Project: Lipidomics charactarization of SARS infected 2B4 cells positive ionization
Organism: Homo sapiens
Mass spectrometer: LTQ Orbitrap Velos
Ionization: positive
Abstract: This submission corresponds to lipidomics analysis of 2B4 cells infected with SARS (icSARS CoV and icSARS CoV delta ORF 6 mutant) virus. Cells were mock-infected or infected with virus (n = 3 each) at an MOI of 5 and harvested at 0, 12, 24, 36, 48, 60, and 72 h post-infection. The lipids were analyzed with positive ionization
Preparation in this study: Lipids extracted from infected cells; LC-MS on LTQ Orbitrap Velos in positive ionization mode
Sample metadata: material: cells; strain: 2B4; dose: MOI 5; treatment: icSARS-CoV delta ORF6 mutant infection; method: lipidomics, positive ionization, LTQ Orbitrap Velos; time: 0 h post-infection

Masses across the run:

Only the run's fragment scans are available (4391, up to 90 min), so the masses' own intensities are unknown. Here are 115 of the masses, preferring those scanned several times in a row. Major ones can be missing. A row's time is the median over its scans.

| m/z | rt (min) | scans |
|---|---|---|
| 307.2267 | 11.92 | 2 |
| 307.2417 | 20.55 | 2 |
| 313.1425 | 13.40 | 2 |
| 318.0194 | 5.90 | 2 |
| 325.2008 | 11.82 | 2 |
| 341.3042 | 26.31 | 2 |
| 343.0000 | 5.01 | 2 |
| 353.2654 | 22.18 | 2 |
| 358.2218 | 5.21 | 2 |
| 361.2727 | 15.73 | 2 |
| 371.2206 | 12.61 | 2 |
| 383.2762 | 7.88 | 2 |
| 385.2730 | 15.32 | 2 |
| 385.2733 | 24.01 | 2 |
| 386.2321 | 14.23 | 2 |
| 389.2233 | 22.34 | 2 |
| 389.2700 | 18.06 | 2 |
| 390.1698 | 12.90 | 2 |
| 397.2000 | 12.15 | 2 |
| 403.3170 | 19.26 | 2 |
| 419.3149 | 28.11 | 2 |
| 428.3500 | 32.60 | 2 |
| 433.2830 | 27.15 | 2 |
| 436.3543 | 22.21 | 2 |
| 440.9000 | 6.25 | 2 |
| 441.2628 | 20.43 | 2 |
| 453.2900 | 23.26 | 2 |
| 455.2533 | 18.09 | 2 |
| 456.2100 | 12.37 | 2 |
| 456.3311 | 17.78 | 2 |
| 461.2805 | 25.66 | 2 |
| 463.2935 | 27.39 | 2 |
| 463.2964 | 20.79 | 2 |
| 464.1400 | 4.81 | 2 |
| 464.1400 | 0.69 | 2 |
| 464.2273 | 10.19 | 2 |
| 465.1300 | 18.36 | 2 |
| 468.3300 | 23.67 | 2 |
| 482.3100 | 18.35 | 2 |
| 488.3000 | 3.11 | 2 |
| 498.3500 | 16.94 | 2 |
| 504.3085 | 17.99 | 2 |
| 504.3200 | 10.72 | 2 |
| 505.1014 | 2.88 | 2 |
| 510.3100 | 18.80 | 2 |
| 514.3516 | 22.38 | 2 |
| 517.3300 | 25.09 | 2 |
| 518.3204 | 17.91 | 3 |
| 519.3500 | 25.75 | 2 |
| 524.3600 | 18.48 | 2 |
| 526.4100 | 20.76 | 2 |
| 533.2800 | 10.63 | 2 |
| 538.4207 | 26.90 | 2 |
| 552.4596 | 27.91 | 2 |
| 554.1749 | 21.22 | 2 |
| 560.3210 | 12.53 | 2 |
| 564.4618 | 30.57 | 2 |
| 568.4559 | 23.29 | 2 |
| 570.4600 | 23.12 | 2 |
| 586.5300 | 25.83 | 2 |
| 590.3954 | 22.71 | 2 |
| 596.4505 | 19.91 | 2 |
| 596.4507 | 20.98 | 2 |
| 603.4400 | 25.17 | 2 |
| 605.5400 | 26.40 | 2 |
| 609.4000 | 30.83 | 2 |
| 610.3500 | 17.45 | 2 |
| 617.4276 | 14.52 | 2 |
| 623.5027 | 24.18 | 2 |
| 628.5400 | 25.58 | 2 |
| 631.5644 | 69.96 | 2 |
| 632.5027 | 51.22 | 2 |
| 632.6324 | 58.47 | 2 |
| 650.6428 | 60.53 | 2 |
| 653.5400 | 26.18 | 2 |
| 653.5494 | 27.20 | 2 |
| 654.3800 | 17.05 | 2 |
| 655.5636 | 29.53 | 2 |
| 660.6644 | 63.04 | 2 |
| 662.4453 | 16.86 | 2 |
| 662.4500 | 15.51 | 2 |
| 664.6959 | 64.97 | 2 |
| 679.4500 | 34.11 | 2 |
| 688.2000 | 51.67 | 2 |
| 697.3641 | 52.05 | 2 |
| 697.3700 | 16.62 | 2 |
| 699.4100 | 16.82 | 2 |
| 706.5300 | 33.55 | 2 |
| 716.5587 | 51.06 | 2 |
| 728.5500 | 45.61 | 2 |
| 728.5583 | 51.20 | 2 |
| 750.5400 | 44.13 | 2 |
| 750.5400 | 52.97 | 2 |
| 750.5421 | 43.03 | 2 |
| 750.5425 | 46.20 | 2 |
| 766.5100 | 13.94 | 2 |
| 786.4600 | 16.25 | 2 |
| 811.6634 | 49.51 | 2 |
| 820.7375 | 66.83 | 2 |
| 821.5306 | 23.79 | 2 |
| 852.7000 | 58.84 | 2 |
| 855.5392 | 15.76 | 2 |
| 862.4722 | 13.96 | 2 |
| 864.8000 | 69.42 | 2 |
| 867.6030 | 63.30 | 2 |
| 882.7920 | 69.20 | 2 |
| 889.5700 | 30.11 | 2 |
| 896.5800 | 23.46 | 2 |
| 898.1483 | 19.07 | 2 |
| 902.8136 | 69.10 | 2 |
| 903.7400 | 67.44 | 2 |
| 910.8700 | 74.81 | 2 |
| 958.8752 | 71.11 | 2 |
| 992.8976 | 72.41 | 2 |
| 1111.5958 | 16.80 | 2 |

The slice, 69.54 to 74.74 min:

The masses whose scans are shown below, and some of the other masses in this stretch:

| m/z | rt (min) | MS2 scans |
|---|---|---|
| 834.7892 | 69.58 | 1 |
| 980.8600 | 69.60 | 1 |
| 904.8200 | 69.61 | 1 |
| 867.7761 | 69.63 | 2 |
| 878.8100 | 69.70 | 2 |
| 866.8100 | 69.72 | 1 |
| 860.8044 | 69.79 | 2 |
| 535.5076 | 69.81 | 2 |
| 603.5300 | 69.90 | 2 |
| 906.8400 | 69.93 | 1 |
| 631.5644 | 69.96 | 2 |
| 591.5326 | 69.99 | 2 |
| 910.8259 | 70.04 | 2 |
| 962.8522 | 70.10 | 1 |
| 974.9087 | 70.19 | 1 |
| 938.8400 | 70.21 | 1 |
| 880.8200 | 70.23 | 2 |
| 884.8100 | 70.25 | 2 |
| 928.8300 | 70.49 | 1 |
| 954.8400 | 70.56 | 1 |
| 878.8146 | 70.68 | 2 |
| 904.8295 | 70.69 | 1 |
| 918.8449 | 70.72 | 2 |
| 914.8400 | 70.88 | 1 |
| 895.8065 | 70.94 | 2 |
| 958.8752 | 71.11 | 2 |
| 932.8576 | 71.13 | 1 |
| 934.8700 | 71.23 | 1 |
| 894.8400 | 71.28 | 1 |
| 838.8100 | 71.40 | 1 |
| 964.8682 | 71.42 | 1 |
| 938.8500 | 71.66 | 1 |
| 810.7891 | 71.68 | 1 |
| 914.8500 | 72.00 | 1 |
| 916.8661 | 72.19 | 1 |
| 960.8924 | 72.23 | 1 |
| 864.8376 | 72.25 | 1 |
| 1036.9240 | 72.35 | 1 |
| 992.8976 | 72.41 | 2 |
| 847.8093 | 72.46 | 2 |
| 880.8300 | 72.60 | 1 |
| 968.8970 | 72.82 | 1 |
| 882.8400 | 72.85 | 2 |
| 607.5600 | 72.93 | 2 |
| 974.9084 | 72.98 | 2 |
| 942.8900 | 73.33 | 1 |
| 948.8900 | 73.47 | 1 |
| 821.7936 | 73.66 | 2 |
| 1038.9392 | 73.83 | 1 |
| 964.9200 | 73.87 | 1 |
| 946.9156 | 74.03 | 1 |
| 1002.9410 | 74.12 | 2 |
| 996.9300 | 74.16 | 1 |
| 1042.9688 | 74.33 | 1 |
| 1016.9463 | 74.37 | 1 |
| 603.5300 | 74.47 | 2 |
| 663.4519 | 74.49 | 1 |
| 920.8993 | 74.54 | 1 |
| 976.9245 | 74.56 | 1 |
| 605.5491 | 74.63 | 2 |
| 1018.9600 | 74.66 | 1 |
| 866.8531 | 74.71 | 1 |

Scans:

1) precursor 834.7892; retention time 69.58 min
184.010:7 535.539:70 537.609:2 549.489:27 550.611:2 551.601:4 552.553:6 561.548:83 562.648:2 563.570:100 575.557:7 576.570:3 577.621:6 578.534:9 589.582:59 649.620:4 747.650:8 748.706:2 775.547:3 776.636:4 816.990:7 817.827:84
Best ion formula, uncertain: C53H104NO5+. A better scan would help confirm this. Some main peaks are unassigned, so the spectrum may be mixed.

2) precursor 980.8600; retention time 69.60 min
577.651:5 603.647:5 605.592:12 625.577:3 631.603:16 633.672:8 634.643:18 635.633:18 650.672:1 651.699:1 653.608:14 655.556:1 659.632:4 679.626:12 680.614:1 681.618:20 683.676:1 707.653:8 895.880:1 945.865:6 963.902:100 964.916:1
Best ion formula, uncertain: C63H114NO6+.

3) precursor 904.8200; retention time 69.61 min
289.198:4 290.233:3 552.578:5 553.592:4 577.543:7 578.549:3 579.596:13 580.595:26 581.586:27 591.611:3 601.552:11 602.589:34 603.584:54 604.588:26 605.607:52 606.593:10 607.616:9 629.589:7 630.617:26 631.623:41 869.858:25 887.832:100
Best ion formula, uncertain: C57H108NO6+. The selected precursor is its M+2 isotope peak.

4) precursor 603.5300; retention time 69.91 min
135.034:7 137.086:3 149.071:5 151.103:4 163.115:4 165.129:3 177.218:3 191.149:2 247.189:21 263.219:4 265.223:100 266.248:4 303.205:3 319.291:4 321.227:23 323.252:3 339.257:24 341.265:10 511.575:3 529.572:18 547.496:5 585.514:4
Best ion formula, uncertain: C39H71O4+. A better scan would help confirm this. Some main peaks are unassigned, so the spectrum may be mixed.

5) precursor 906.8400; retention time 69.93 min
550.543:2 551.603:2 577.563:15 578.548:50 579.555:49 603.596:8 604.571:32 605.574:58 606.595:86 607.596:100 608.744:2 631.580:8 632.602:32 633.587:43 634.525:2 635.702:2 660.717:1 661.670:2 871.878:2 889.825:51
Best ion formula, uncertain: C57H110NO6+. The selected precursor is its M+2 isotope peak.

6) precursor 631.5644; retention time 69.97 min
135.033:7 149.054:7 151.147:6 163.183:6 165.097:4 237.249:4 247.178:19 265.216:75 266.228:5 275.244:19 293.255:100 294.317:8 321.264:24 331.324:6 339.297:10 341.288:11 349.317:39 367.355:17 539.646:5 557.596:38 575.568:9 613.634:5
Peaks explained: 265.216 C17H29O2+, 151.147 C11H19+. Best ion formula, uncertain: C41H75O4+. Some main peaks are unassigned, so the spectrum may be mixed.

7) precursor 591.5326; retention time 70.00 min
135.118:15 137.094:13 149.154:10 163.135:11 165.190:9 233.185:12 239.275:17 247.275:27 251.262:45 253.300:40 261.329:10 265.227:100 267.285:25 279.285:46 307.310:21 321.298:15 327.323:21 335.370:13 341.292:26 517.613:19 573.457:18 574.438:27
The ion is C38H71O4+. A better scan would help confirm this.

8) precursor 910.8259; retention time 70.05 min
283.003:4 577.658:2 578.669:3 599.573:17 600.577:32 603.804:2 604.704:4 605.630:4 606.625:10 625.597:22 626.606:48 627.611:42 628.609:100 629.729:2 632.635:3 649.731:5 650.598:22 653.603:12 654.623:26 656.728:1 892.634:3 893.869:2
Best ion formula, uncertain: C59H108NO5+. A better scan would help confirm this.

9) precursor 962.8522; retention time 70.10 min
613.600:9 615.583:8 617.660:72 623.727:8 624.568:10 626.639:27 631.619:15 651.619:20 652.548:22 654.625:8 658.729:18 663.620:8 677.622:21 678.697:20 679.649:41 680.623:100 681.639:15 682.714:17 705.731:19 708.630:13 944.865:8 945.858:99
Best ion formula, uncertain: C63H112NO5+. Another ion of the same compound would help confirm this.

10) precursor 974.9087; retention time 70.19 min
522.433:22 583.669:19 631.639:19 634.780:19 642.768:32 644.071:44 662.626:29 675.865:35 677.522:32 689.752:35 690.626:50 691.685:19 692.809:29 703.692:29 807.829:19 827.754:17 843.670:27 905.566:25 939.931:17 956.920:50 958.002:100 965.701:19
Fragments: 807.829 C57H107O+, 689.752 C48H97O+, 631.639 C43H83O2+. Best ion formula, uncertain: C62H120NO6+.

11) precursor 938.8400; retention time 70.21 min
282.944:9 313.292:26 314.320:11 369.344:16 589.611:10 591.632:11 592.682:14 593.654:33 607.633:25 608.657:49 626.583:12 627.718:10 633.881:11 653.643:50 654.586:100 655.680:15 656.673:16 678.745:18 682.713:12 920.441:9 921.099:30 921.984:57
Best ion formula, uncertain: C61H110NO5+. The selected precursor is its M+2 isotope peak.

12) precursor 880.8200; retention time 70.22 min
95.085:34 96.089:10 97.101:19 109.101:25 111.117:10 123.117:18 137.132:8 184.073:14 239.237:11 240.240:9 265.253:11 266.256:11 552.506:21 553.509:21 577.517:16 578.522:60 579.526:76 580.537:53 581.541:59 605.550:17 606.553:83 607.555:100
Best ion formula, uncertain: C55H108NO6+. The selected precursor is its M+2 isotope peak.

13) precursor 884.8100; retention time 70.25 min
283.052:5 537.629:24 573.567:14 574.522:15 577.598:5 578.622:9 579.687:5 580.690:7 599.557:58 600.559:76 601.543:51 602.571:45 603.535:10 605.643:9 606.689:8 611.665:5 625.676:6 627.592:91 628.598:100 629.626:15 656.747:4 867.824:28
Best ion formula, uncertain: C57H106NO5+. A better scan would help confirm this. Estimated probability 0.69.

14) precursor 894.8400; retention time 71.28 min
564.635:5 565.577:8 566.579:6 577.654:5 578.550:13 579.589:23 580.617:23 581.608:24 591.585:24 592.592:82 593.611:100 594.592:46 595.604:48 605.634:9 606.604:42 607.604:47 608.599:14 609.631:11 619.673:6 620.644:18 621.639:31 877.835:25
Best ion formula, uncertain: C56H110NO6+. The selected precursor is its M+2 isotope peak. Estimated probability 0.78.

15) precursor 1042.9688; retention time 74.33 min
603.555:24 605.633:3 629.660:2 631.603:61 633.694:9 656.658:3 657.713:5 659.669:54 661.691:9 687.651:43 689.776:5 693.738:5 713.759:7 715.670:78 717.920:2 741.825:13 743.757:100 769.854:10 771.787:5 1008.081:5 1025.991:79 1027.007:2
Best ion formula, uncertain: C67H128NO6+. A better scan would help confirm this. Estimated probability 0.75.

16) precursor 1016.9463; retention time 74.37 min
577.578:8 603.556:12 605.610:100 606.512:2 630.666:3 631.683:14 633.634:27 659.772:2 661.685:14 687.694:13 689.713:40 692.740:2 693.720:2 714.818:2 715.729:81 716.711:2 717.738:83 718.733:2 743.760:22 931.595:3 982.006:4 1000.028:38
Best ion formula, uncertain: C65H124NO6+. The selected precursor is its M+2 isotope peak. Estimated probability 0.71.

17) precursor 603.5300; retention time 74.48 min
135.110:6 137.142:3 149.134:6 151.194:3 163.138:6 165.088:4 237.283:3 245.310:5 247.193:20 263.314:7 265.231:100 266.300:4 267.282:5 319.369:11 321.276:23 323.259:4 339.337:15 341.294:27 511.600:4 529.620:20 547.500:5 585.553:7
The ion is C39H71O4+. A better scan would help confirm this. Some main peaks are unassigned, so the spectrum may be mixed.

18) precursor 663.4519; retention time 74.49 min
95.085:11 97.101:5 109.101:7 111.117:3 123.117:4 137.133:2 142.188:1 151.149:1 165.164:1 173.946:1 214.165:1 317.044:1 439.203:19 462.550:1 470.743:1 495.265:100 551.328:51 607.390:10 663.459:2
Precursor loses C4H8 to 607.390. Fragments: 551.328 C34H48O4P+, 495.265 C30H40O4P+. Likely Tris(2,4-di-tert-butylphenyl)phosphate, CC(C)(C)c1ccc(OP(=O)(Oc2ccc(C(C)(C)C)cc2C(C)(C)C)Oc2ccc(C(C)(C)C)cc2C(C)(C)C)c(C(C)(C)C)c1 or a close isomer (C42H63O4P, [M+H]+). Estimated probability 0.74. Likely class: Organic phosphoric acids and derivatives.
Chance of each structure for C42H63O4P [M+H]+:
- Tris(2,4-di-tert-butylphenyl)phosphate, CC(C)(C)c1ccc(OP(=O)(Oc2ccc(C(C)(C)C)cc2C(C)(C)C)Oc2ccc(C(C)(C)C)cc2C(C)(C)C)c(C(C)(C)C)c1 (0.42)
- tris(3,5-ditert-butylphenyl) phosphate, CC(C)(C)c1cc(OP(=O)(Oc2cc(C(C)(C)C)cc(C(C)(C)C)c2)Oc2cc(C(C)(C)C)cc(C(C)(C)C)c2)cc(C(C)(C)C)c1 (0.04)
- none of these (0.54)

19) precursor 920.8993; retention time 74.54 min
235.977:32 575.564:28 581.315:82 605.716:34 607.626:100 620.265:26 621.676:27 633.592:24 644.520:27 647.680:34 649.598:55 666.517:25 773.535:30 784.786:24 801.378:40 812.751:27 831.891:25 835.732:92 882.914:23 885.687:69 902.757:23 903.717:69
Best ion formula, uncertain: C59H118NO5+.

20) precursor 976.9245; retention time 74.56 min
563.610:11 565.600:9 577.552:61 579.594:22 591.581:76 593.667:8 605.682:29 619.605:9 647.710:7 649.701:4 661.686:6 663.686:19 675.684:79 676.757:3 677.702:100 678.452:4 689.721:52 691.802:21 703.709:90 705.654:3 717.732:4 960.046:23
Fragment formulas: 661.686 C45H89O2+, 563.610 C39H79O+. Best ion formula, uncertain: C62H122NO6+.

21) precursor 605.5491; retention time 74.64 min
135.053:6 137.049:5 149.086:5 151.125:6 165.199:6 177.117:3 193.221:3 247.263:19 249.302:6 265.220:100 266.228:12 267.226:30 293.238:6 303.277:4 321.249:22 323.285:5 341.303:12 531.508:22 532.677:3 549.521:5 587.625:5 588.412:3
The ion is C39H73O4+. A better scan would help confirm this. Some main peaks are unassigned, so the spectrum may be mixed.

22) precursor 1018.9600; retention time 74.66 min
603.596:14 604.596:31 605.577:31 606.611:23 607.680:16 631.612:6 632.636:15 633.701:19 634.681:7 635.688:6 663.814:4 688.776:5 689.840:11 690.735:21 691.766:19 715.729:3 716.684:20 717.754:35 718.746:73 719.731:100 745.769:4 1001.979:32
The ion is C65H126NO6+. The selected precursor is its M+2 isotope peak.

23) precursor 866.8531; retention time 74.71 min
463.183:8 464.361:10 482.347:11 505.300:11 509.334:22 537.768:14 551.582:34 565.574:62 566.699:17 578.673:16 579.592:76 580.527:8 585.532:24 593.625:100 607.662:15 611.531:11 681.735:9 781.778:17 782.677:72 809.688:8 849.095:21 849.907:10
Best ion formula, uncertain: C55H112NO5+. A better scan would help confirm this.

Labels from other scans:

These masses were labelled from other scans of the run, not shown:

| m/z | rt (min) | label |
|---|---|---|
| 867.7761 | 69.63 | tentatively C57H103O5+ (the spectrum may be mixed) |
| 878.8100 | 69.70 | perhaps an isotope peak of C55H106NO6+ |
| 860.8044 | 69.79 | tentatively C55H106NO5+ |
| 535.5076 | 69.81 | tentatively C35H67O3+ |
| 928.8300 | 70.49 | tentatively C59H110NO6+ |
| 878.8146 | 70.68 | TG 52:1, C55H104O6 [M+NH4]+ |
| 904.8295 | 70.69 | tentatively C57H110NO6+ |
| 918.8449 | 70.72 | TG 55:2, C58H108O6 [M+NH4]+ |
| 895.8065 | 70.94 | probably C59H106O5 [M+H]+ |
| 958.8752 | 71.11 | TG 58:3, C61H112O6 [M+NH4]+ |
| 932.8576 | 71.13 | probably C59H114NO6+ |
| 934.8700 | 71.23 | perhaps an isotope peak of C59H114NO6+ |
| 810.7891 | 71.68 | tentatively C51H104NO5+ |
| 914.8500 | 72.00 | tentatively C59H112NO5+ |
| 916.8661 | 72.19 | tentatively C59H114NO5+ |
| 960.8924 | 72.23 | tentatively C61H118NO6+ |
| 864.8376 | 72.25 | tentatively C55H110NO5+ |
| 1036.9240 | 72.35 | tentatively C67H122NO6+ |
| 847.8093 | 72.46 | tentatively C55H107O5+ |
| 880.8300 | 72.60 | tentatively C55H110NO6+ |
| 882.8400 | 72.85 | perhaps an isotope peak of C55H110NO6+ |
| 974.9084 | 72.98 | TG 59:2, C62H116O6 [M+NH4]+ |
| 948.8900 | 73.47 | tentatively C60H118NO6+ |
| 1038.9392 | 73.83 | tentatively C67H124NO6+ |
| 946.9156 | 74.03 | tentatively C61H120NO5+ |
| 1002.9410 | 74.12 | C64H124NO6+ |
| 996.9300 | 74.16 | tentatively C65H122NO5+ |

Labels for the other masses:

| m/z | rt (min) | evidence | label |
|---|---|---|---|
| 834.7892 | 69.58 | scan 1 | tentatively C53H104NO5+ (the spectrum may be mixed) |
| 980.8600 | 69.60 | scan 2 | tentatively C63H114NO6+ |
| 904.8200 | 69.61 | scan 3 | perhaps an isotope peak of C57H108NO6+ |
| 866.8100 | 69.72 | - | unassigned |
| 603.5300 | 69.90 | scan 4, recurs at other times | tentatively C39H71O4+ (the spectrum may be mixed) (perhaps background, or a peak's tail) |
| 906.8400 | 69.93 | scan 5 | perhaps an isotope peak of C57H110NO6+ |
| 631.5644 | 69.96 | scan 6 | tentatively C41H75O4+ (the spectrum may be mixed) |
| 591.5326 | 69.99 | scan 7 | probably C38H71O4+ |
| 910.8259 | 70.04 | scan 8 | tentatively C59H108NO5+ |
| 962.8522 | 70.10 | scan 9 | tentatively C63H112NO5+ |
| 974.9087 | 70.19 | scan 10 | tentatively C62H120NO6+ |
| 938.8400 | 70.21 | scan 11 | perhaps an isotope peak of C61H110NO5+ |
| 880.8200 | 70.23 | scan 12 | perhaps an isotope peak of C55H108NO6+ |
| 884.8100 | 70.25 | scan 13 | tentatively C57H106NO5+ |
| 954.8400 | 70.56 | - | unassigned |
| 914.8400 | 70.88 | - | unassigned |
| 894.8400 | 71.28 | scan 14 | perhaps an isotope peak of C56H110NO6+ |
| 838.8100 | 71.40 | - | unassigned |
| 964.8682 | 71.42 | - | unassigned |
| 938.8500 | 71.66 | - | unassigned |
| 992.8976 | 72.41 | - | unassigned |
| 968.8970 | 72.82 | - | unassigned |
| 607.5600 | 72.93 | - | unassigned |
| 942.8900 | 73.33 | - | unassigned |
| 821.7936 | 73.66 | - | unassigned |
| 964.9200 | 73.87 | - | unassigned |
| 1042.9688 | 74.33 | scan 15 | tentatively C67H128NO6+ |
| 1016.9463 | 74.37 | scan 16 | perhaps an isotope peak of C65H124NO6+ |
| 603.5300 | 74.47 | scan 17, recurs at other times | probably C39H71O4+ (the spectrum may be mixed) (perhaps background, or a peak's tail) |
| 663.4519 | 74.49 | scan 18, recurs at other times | likely Tris(2,4-di-tert-butylphenyl)phosphate or an isomer, C42H63O4P [M+H]+, usually a lab contaminant (perhaps background, or a peak's tail) |
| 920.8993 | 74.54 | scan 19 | tentatively C59H118NO5+ |
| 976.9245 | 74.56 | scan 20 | tentatively C62H122NO6+ |
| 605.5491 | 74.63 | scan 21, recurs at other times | probably C39H73O4+ (the spectrum may be mixed) (perhaps background, or a peak's tail) |
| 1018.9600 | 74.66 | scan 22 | perhaps an isotope peak of C65H126NO6+ |
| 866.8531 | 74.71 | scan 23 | tentatively C55H112NO5+ |